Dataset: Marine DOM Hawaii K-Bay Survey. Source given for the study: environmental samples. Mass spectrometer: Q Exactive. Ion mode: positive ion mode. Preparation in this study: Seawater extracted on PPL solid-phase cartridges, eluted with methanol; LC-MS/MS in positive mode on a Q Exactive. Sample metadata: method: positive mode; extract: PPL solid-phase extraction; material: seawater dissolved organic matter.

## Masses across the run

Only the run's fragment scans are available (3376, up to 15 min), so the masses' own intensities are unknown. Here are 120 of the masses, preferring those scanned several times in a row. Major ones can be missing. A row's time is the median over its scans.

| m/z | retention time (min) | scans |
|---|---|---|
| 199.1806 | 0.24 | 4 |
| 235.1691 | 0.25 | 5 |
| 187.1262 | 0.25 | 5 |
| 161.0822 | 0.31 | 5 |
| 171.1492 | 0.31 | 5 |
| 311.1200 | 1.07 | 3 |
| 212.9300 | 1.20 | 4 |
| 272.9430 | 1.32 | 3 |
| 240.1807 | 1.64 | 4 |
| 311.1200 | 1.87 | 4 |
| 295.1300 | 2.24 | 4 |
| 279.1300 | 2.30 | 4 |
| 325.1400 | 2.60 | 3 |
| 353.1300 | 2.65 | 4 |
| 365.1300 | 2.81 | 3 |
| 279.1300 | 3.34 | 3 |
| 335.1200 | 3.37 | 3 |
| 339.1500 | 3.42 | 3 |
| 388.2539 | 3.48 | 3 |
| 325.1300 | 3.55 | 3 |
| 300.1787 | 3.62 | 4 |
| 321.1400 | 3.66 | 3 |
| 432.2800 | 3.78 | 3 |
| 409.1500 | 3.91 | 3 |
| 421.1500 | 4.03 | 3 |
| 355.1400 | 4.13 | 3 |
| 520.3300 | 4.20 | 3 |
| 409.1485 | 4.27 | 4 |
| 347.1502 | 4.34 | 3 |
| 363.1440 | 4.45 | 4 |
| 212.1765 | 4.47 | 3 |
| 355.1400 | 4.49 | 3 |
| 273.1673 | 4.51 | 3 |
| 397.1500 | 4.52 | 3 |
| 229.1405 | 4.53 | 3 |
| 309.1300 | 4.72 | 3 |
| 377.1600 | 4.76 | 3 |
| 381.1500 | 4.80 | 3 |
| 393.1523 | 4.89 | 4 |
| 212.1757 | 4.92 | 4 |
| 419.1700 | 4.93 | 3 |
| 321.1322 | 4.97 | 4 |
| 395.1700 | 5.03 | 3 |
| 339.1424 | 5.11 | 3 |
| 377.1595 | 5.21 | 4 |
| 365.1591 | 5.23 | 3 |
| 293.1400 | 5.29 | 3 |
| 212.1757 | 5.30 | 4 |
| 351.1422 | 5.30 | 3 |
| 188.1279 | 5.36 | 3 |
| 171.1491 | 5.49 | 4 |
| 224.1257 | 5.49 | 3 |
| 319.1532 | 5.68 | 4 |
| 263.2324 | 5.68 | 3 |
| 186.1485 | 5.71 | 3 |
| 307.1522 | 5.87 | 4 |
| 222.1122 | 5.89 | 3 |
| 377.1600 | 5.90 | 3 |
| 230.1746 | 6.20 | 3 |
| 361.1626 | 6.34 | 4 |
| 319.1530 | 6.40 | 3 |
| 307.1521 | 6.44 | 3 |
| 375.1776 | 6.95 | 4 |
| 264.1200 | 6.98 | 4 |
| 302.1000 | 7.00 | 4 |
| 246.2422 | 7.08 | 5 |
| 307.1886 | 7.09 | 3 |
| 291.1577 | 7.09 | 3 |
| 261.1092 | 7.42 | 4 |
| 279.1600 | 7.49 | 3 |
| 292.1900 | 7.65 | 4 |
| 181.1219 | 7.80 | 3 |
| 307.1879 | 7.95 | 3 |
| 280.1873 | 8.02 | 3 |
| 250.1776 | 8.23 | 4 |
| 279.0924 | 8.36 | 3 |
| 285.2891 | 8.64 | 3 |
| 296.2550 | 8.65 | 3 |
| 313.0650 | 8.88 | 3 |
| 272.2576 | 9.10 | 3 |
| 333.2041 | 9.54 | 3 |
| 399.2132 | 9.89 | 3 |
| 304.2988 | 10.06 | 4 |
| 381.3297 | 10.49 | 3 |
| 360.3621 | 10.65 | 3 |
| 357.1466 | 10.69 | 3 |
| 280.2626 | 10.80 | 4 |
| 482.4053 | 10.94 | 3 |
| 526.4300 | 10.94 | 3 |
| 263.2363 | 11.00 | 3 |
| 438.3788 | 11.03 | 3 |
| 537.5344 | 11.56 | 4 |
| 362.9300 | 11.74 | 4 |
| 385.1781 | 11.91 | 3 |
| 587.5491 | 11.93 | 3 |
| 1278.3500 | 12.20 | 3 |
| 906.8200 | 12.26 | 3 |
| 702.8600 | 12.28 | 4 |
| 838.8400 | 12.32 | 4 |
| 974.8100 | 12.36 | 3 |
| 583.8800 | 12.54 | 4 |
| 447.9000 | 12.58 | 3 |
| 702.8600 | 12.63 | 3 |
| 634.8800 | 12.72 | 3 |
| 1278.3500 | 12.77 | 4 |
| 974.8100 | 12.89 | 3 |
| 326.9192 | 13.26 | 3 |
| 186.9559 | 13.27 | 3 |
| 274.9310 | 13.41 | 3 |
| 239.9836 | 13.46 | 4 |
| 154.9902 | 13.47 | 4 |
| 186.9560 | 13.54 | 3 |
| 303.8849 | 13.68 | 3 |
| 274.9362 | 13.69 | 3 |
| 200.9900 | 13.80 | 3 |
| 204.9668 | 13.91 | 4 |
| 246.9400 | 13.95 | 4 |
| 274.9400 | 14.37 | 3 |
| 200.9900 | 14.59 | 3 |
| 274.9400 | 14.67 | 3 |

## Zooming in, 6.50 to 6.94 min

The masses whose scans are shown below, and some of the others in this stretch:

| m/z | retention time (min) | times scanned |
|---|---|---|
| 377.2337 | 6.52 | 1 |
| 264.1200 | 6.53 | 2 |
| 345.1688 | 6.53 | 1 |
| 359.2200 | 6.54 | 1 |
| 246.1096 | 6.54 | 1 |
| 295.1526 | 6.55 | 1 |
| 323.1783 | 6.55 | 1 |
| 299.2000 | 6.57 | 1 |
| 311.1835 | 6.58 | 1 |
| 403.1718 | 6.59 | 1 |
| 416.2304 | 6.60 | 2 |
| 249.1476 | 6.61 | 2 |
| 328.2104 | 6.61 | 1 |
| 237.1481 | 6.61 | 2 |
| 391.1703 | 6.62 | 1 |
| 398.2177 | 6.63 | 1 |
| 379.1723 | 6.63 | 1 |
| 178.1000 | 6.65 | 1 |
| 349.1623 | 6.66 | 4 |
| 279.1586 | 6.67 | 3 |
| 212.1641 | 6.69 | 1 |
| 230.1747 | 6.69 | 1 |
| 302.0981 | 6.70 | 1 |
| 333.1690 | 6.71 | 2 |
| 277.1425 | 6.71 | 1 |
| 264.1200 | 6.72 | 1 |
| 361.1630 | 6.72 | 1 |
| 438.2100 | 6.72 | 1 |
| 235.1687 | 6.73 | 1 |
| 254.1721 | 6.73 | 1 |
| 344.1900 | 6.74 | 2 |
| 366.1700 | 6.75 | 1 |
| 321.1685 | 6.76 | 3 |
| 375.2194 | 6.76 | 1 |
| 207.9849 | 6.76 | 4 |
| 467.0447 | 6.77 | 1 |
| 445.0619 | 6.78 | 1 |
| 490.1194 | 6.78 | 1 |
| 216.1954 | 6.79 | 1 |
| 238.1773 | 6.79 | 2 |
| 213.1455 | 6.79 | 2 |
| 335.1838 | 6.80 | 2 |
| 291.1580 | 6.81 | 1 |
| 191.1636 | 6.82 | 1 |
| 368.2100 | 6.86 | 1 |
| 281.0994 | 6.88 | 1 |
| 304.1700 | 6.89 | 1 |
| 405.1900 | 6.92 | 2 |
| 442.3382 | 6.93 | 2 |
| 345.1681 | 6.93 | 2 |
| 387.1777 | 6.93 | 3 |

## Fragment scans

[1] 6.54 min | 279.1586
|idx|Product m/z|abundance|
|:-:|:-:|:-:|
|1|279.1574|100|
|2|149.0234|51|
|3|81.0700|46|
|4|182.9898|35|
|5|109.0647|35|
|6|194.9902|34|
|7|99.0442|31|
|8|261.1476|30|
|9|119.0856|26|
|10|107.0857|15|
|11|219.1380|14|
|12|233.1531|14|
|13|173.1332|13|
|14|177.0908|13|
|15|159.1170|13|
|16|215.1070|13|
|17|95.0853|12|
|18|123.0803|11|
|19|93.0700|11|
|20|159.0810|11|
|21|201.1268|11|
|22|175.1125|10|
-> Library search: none. No confident formula. Mass differences fit H2O to 261.1476, CH2O2 to 233.1531, C2H4O2 to 219.1380. Low-mass fragments fit 173.1332 C13H17+, 159.1170 C12H15+, 123.0803 C8H11O+, 119.0856 C9H11+, 109.0647 C7H9O+, 107.0857 C8H11+, 99.0442 C5H7O2+, 95.0853 C7H11+, 93.0700 C7H9+, 81.0700 C6H9+.

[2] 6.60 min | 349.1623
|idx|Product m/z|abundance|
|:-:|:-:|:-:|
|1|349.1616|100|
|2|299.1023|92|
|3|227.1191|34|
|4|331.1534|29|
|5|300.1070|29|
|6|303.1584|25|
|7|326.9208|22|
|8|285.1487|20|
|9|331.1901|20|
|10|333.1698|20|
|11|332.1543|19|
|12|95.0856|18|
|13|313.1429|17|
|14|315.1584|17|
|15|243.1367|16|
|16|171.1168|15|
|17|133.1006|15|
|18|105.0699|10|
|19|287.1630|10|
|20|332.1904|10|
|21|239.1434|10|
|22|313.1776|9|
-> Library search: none. No confident formula. Mass differences fit H2O to 331.1534, 2 H2O to 313.1429, CH2O2 to 303.1584. Low-mass fragments fit 171.1168 C13H15+, 133.1006 C10H13+, 105.0699 C8H9+, 95.0856 C7H11+.

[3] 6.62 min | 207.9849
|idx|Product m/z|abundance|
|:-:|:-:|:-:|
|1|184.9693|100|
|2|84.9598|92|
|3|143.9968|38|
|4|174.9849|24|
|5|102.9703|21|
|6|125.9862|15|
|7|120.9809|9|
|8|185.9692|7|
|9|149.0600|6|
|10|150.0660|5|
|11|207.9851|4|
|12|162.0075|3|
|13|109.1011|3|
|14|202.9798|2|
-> Reads as inorganic or metal-containing ion. (p = 0.80)

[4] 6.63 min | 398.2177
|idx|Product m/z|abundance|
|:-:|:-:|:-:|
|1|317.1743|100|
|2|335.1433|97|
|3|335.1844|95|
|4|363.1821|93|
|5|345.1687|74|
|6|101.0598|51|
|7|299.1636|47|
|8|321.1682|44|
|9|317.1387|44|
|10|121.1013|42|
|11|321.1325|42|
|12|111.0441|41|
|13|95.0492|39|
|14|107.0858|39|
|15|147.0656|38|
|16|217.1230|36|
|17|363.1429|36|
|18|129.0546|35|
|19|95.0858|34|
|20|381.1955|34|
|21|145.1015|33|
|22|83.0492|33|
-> Best ion formula, uncertain: C20H32NO7+. (p = 0.58).
Peak assignments:
  345.1687 C20H25O5+ (2 H2O + NH3 lost)
  335.1844 C19H27O5+ (CH5NO2 lost)
  321.1325 C17H21O6+
  317.1743 C19H25O4+
  317.1387 C18H21O5+
  299.1636 C19H23O3+
  217.1230 C14H17O2+
  147.0656 C6H11O4+
  145.1015 C11H13+
  129.0546 C6H9O3+
  121.1013 C9H13+
  111.0441 C6H7O2+
  107.0858 C8H11+
  101.0598 C5H9O2+
  95.0858 C7H11+
  95.0492 C6H7O+
  83.0492 C5H7O+

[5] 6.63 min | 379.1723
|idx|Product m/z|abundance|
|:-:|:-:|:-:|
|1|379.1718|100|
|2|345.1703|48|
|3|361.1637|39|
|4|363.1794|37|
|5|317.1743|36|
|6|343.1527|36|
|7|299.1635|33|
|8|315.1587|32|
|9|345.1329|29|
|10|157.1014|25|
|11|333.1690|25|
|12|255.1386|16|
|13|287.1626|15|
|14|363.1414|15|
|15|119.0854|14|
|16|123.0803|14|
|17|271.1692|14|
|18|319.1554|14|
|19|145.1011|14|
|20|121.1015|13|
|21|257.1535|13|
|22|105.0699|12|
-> Likely calcium adduct ion: CaC15H33NO5S+. (p = 0.52)

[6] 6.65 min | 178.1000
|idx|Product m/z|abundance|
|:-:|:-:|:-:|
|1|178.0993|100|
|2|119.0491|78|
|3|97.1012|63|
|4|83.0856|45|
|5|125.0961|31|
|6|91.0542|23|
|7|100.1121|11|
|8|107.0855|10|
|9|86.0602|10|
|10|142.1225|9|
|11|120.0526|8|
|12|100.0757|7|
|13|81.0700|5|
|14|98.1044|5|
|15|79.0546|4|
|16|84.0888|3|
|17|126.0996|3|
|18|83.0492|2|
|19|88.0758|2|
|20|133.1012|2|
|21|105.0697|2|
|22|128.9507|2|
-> [M+H]+ of C8H16ClNO; best candidate, uncertain: 8-chlorooctanamide, NC(=O)CCCCCCCCl. (p = 0.52).
Peak assignments:
  178.0993 C8H17ClNO+ (precursor)
  142.1225 C8H16NO+ (HCl lost)
  100.1121 C6H14N+ (C2H3ClO lost)
  100.0757 C5H10NO+ (C3H7Cl lost)
  97.1012 C7H13+ (CH4ClNO lost)
  86.0602 C4H8NO+ (C4H9Cl lost)
  83.0856 C6H11+ (C2H6ClNO lost)
  81.0700 C6H9+
  79.0546 C6H7+
Ranked candidates for C8H16ClNO [M+H]+:
  8-chlorooctanamide, NC(=O)CCCCCCCCl: 52%
  none of these: 48%

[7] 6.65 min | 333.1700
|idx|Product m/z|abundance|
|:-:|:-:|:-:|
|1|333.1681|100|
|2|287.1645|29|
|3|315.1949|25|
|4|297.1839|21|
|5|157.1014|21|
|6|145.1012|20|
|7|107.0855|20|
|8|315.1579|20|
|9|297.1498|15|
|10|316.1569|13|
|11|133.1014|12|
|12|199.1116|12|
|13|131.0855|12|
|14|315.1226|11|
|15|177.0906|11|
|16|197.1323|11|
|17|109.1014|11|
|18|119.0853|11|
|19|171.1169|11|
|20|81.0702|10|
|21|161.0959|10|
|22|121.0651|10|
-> Best ion formula, uncertain: C19H25O5+. (p = 0.82).
Peak assignments:
  333.1681 C19H25O5+ (precursor)
  315.1579 C19H23O4+ (H2O lost)
  297.1498 C19H21O3+ (2 H2O lost)
  287.1645 C18H23O3+ (CH2O2 lost)
  199.1116 C14H15O+
  197.1323 C15H17+
  177.0906 C11H13O2+
  171.1169 C13H15+
  161.0959 C11H13O+
  157.1014 C12H13+
  145.1012 C11H13+
  133.1014 C10H13+
  131.0855 C10H11+
  121.0651 C8H9O+
  119.0853 C9H11+
  109.1014 C8H13+
  107.0855 C8H11+
  81.0702 C6H9+

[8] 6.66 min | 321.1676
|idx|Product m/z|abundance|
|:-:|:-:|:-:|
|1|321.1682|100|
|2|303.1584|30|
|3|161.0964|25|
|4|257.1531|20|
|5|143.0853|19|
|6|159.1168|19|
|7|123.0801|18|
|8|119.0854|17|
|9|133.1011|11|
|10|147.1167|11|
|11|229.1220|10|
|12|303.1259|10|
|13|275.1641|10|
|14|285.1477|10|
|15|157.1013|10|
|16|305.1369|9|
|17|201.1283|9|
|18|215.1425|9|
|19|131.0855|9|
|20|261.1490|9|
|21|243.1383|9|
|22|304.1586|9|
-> Likely formula C18H24O5 ([M+H]+, ion C18H25O5+). (p = 0.87).
Peak assignments:
  321.1682 C18H25O5+ (precursor)
  303.1584 C18H23O4+ (H2O lost)
  285.1477 C18H21O3+ (2 H2O lost)
  275.1641 C17H23O3+ (CH2O2 lost)
  261.1490 C16H21O3+ (C2H4O2 lost)
  257.1531 C17H21O2+ (CH2O2 + H2O lost)
  243.1383 C16H19O2+ (C2H6O3 lost)
  229.1220 C15H17O2+ (C3H8O3 lost)
  215.1425 C15H19O+
  201.1283 C14H17O+
  161.0964 C11H13O+
  159.1168 C12H15+
  157.1013 C12H13+
  147.1167 C11H15+
  143.0853 C11H11+
  133.1011 C10H13+
  131.0855 C10H11+
  123.0801 C8H11O+
  119.0854 C9H11+

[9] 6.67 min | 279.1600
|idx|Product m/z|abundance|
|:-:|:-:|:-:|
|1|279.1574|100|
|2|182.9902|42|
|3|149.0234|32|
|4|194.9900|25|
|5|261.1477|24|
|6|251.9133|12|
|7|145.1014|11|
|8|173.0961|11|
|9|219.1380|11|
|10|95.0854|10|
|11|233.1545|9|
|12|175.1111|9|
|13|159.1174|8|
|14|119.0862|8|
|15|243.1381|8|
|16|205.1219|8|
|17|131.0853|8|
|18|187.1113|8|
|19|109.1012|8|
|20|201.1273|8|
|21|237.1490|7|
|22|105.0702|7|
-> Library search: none. No confident formula. Mass differences fit C2H2O to 237.1490, CH2O2 to 233.1545. Low-mass fragments fit 159.1174 C12H15+, 145.1014 C11H13+, 131.0853 C10H11+, 119.0862 C9H11+, 109.1012 C8H13+, 105.0702 C8H9+, 95.0854 C7H11+.

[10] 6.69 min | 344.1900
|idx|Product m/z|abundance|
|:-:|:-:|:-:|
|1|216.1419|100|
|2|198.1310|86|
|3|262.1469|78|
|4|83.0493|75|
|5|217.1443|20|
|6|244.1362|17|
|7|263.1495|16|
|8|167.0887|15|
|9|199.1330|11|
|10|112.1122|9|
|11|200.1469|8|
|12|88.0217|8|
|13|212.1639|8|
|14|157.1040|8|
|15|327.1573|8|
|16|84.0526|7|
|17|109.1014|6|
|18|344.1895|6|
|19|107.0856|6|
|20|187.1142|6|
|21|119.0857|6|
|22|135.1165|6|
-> Likely formula C17H29NO4S ([M+H]+, ion C17H30NO4S+). (p = 0.85).
Peak assignments:
  344.1895 C17H30NO4S+ (precursor)
  262.1469 C12H24NO3S+ (C5H6O lost)
  244.1362 C12H22NO2S+
  216.1419 C11H22NOS+
  212.1639 C12H22NO2+
  200.1469 C11H22NS+
  198.1310 C11H20NS+
  187.1142 C10H19OS+
  167.0887 C10H15S+
  157.1040 C9H17S+
  135.1165 C10H15+
  119.0857 C9H11+
  112.1122 C7H14N+
  109.1014 C8H13+
  107.0856 C8H11+
  88.0217 C3H6NS+
  83.0493 C5H7O+

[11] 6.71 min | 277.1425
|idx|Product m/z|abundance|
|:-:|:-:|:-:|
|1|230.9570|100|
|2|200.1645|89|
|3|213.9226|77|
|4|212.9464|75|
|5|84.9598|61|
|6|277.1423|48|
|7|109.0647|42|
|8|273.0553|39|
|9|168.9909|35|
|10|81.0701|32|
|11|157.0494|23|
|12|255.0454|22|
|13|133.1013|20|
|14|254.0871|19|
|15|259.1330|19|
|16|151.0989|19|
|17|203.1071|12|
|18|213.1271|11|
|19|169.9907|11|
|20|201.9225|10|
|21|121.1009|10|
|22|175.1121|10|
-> Best ion formula, uncertain: C16H21O4+. This scan alone may not settle the call. Some main peaks are unassigned, so the spectrum may be mixed.

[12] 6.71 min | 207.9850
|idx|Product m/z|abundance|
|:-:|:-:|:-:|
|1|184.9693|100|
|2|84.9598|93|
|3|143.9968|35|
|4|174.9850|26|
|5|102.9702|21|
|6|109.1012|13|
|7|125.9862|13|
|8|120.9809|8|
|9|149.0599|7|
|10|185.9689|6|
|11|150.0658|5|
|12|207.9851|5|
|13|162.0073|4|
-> Reads as inorganic or metal-containing ion. (p = 0.80)

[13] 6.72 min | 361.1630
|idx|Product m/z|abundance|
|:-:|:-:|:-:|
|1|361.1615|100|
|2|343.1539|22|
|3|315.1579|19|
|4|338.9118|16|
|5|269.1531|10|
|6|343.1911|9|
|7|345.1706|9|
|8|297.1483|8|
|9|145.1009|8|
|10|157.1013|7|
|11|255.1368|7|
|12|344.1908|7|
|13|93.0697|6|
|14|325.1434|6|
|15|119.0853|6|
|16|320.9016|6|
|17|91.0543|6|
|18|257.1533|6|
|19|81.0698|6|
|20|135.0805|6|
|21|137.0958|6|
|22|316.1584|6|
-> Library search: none. No confident formula. Mass differences fit H2O to 343.1539, 2 H2O to 325.1434, CH2O2 to 315.1579, CH2O2 + H2O to 297.1483. Low-mass fragments fit 157.1013 C12H13+, 145.1009 C11H13+, 135.0805 C9H11O+, 119.0853 C9H11+, 93.0697 C7H9+, 91.0543 C7H7+, 81.0698 C6H9+. Possible markers: 91.0543 (benzyl or tropylium).

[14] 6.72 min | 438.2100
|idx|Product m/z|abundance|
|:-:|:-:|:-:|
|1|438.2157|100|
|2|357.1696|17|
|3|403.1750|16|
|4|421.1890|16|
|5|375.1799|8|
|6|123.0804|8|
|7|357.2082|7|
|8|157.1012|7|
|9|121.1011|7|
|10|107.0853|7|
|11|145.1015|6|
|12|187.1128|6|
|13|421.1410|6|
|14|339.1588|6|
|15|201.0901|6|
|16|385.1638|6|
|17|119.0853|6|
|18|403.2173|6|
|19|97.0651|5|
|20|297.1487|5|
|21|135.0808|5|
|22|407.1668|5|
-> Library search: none. No confident formula. Mass differences fit H2O + NH3 to 403.1750. Low-mass fragments fit 157.1012 C12H13+, 145.1015 C11H13+, 135.0808 C9H11O+, 123.0804 C8H11O+, 121.1011 C9H13+, 119.0853 C9H11+, 107.0853 C8H11+, 97.0651 C6H9O+.

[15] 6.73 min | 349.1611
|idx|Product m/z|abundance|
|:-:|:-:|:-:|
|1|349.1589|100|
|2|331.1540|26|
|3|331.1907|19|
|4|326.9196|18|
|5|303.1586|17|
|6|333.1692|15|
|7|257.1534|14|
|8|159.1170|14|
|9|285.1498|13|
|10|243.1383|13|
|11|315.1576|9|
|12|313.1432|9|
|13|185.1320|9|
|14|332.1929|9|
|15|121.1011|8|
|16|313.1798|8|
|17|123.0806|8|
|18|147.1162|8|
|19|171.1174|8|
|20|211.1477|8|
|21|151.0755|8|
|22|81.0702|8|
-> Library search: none. No confident formula. Low-mass fragments fit 171.1174 C13H15+, 159.1170 C12H15+, 147.1162 C11H15+, 123.0806 C8H11O+, 121.1011 C9H13+, 81.0702 C6H9+.

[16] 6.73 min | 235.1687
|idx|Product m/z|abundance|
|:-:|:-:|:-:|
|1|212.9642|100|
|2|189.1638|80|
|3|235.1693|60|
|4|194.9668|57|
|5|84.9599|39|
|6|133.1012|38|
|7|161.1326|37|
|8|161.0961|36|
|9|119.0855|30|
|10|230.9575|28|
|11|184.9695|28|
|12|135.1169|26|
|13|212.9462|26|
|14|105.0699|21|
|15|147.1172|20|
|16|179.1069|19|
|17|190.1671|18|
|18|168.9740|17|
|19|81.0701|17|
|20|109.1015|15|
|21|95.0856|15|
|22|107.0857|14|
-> Likely formula C15H22O2 ([M+H]+, ion C15H23O2+). (p = 0.94).
Peak assignments:
  235.1693 C15H23O2+ (precursor)
  189.1638 C14H21+ (CH2O2 lost)
  179.1069 C11H15O2+ (C4H8 lost)
  161.1326 C12H17+ (C3H6O2 lost)
  161.0961 C11H13O+ (C4H10O lost)
  147.1172 C11H15+ (C4H8O2 lost)
  135.1169 C10H15+
  133.1012 C10H13+
  119.0855 C9H11+
  109.1015 C8H13+
  107.0857 C8H11+
  105.0699 C8H9+
  95.0856 C7H11+
  81.0701 C6H9+

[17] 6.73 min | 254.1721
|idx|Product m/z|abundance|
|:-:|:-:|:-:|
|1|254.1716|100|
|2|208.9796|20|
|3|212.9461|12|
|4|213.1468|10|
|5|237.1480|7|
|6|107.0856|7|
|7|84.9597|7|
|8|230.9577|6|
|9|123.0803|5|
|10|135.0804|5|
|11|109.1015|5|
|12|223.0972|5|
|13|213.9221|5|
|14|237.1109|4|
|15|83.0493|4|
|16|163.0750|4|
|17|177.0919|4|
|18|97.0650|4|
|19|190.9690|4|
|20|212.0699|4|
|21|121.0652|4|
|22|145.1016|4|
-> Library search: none. No confident formula.

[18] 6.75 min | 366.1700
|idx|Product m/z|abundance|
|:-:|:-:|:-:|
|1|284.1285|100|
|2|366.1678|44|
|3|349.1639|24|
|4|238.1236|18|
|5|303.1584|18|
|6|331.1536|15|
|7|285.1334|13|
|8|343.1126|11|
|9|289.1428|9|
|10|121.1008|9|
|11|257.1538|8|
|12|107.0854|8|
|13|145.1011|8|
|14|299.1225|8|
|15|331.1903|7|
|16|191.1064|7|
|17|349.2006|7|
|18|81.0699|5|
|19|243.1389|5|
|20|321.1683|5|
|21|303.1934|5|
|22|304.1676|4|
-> Likely formula C17H29NO4S ([M+Na]+, ion C17H29NNaO4S+). Another ion of the same compound would help confirm this. (p = 0.81).
Peak assignments:
  366.1678 C17H29NNaO4S+ (precursor)
  303.1934 C17H28NaO3+ (HNOS lost)
  284.1285 C12H23NNaO3S+ (C5H6O lost)
  238.1236 C11H21NNaOS+
  191.1064 C12H15O2+
  145.1011 C11H13+
  121.1008 C9H13+
  107.0854 C8H11+
  81.0699 C6H9+

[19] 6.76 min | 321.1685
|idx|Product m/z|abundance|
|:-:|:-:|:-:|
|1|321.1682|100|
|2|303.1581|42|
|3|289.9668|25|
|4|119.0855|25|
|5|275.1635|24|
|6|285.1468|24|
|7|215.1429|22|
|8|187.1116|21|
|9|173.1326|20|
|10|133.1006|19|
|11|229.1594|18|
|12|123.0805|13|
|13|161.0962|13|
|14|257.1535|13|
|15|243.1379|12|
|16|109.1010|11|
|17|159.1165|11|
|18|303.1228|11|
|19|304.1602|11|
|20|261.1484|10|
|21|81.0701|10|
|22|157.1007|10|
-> Likely formula C18H24O5 ([M+H]+, ion C18H25O5+). (p = 0.84).
Peak assignments:
  321.1682 C18H25O5+ (precursor)
  303.1581 C18H23O4+ (H2O lost)
  275.1635 C17H23O3+ (CH2O2 lost)
  261.1484 C16H21O3+ (C2H4O2 lost)
  257.1535 C17H21O2+ (CH2O2 + H2O lost)
  243.1379 C16H19O2+ (C2H6O3 lost)
  229.1594 C16H21O+ (C2H4O4 lost)
  215.1429 C15H19O+
  187.1116 C13H15O+
  173.1326 C13H17+
  161.0962 C11H13O+
  159.1165 C12H15+
  157.1007 C12H13+
  133.1006 C10H13+
  123.0805 C8H11O+
  119.0855 C9H11+
  109.1010 C8H13+
  81.0701 C6H9+

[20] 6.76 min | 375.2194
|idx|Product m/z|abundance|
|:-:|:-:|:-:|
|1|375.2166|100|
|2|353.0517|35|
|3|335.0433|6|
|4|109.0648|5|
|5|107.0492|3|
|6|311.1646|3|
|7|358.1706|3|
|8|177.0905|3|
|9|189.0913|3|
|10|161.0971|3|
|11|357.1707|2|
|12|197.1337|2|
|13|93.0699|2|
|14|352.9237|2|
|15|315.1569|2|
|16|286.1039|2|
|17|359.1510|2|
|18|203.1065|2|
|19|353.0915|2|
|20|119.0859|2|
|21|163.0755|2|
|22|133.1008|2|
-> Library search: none. No confident formula. Low-mass fragments fit 133.1008 C10H13+, 119.0859 C9H11+, 109.0648 C7H9O+, 107.0492 C7H7O+, 93.0699 C7H9+.

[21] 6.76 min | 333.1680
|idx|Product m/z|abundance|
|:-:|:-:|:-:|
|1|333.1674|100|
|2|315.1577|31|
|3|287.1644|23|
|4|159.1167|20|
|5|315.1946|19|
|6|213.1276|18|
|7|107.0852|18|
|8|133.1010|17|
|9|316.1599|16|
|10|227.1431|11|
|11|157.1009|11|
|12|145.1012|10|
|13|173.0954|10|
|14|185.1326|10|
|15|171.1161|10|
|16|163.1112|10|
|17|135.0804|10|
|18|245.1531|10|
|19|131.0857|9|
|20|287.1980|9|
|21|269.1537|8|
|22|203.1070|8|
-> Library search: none. No confident formula. Mass differences fit H2O to 315.1577, CH2O2 + H2O to 269.1537, C6H10O5 to 171.1161. Low-mass fragments fit 171.1161 C13H15+, 159.1167 C12H15+, 157.1009 C12H13+, 145.1012 C11H13+, 135.0804 C9H11O+, 133.1010 C10H13+, 131.0857 C10H11+, 107.0852 C8H11+.

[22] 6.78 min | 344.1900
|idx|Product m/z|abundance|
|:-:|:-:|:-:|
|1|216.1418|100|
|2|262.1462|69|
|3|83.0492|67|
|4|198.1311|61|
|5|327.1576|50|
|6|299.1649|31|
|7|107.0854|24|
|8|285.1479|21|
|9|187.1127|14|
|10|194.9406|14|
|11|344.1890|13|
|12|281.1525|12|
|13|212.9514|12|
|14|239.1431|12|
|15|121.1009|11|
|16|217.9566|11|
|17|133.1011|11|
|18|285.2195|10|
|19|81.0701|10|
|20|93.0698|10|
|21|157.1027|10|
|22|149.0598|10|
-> Best ion formula, uncertain: C17H30NO4S+. This scan alone may not settle the call. (p = 0.74).
Peak assignments:
  344.1890 C17H30NO4S+ (precursor)
  262.1462 C12H24NO3S+ (C5H6O lost)
  239.1431 C17H19O+
  216.1418 C11H22NOS+
  198.1311 C11H20NS+
  187.1127 C13H15O+
  149.0598 C9H9O2+
  133.1011 C10H13+
  121.1009 C9H13+
  107.0854 C8H11+
  93.0698 C7H9+
  83.0492 C5H7O+
  81.0701 C6H9+

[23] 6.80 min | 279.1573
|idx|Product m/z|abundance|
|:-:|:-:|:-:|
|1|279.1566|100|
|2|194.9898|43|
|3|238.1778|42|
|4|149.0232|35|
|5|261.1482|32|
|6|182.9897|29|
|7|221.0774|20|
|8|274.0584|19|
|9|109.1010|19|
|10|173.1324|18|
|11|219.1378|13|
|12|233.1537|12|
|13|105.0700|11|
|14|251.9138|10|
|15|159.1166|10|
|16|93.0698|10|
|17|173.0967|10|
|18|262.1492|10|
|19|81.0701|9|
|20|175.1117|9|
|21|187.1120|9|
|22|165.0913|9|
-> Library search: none. No confident formula. Mass differences fit H2O to 261.1482, C2H4O2 to 219.1378. Low-mass fragments fit 173.1324 C13H17+, 159.1166 C12H15+, 109.1010 C8H13+, 105.0700 C8H9+, 93.0698 C7H9+, 81.0701 C6H9+.

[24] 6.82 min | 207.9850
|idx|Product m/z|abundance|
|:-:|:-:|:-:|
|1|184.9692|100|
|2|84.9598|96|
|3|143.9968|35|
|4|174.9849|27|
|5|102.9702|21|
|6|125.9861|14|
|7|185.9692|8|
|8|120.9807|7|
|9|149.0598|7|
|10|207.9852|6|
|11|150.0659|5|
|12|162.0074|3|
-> Reads as inorganic or metal-containing ion. (p = 0.80)

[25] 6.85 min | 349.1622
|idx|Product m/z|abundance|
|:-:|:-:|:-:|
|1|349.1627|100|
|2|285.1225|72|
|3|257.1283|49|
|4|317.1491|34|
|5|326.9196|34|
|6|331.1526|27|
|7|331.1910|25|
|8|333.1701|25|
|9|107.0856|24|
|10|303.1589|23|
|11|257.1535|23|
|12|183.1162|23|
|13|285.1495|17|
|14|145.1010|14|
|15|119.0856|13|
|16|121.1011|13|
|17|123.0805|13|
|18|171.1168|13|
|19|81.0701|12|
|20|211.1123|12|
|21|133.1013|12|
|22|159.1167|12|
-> Best ion formula, uncertain: C19H25O6+. This scan alone may not settle the call. (p = 0.82).
Peak assignments:
  349.1627 C19H25O6+ (precursor)
  303.1589 C18H23O4+ (CH2O2 lost)
  285.1495 C18H21O3+ (CH2O2 + H2O lost)
  257.1535 C17H21O2+ (C2H4O4 lost)
  211.1123 C15H15O+
  183.1162 C14H15+
  171.1168 C13H15+
  159.1167 C12H15+
  145.1010 C11H13+
  133.1013 C10H13+
  123.0805 C8H11O+
  121.1011 C9H13+
  119.0856 C9H11+
  107.0856 C8H11+
  81.0701 C6H9+

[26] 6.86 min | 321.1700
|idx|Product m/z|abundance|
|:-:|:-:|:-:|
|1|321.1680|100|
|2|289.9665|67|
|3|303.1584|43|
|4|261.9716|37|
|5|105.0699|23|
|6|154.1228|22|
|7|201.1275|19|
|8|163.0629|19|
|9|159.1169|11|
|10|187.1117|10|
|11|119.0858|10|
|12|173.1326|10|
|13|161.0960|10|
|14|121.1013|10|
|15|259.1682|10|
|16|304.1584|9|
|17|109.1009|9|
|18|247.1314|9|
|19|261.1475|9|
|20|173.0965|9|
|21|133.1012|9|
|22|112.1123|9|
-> Likely formula C18H24O5 ([M+H]+, ion C18H25O5+). This scan alone may not settle the call. (p = 0.76).
Peak assignments:
  321.1680 C18H25O5+ (precursor)
  303.1584 C18H23O4+ (H2O lost)
  261.1475 C16H21O3+ (C2H4O2 lost)
  259.1682 C17H23O2+ (CH2O3 lost)
  201.1275 C14H17O+
  187.1117 C13H15O+
  173.1326 C13H17+
  173.0965 C12H13O+
  161.0960 C11H13O+
  159.1169 C12H15+
  133.1012 C10H13+
  121.1013 C9H13+
  119.0858 C9H11+
  109.1009 C8H13+
  105.0699 C8H9+

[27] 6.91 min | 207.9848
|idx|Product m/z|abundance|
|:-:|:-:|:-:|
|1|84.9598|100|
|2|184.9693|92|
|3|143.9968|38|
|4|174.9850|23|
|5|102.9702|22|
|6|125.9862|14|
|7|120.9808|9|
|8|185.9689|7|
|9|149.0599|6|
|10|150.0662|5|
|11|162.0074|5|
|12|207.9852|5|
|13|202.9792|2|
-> Reads as inorganic or metal-containing ion. (p = 0.80)

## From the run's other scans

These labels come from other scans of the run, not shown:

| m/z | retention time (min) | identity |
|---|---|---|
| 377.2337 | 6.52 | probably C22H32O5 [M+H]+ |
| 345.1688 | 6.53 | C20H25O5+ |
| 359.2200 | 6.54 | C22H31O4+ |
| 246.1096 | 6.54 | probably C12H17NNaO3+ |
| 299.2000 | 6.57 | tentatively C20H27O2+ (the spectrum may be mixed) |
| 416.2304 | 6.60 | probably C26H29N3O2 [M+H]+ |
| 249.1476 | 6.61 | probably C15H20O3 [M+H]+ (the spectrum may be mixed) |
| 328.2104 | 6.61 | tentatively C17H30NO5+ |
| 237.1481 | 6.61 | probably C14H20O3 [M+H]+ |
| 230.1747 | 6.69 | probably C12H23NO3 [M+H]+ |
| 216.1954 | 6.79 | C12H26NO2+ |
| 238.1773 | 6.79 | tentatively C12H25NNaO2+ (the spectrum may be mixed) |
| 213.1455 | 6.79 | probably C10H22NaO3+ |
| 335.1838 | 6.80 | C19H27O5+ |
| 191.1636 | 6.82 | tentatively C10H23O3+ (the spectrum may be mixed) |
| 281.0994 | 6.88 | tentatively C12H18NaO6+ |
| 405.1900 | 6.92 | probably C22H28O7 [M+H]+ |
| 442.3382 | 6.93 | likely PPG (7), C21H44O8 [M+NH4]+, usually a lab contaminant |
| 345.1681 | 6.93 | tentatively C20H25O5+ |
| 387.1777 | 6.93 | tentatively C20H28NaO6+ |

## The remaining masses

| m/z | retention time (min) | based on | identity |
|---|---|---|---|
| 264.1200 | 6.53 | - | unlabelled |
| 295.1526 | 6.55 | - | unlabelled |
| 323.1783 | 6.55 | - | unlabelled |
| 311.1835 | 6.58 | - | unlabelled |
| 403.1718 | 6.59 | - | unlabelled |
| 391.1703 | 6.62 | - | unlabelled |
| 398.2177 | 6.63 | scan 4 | tentatively C20H32NO7+ |
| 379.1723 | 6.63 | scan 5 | probably a calcium adduct ion |
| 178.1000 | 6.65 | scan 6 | tentatively 8-chlorooctanamide, C8H16ClNO [M+H]+ |
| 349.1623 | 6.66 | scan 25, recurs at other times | tentatively C19H25O6+ (perhaps background, or a peak's tail) |
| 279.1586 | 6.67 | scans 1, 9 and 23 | unlabelled |
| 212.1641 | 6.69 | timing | probably [M+H-H2O]+ of the molecule that gives 230.1747 (C12H23NO3) |
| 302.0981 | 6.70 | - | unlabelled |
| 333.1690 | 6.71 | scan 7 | tentatively C19H25O5+ |
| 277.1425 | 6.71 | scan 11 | tentatively C16H21O4+ (the spectrum may be mixed) |
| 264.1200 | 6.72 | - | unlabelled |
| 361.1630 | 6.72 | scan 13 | unlabelled |
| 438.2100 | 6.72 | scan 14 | unlabelled |
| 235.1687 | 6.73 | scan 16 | probably C15H22O2 [M+H]+ |
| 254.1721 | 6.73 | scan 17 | unlabelled |
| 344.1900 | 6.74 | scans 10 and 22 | probably C17H29NO4S [M+H]+ |
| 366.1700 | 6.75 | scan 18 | probably C17H29NO4S [M+Na]+ |
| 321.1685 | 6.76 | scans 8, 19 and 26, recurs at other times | probably C18H24O5 [M+H]+ (perhaps background, or a peak's tail) |
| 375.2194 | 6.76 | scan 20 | unlabelled |
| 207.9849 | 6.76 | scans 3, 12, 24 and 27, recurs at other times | probably an inorganic or metal-containing ion (perhaps background, or a peak's tail) |
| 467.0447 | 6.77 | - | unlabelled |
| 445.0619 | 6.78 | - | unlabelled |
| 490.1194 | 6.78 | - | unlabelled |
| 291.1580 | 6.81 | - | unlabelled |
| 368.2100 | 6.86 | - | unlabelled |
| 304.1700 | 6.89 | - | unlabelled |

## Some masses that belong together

- At 6.69 min, 2 masses probably come from one molecule, C12H23NO3: 230.1747 [M+H]+ and 212.1641 [M+H-H2O]+.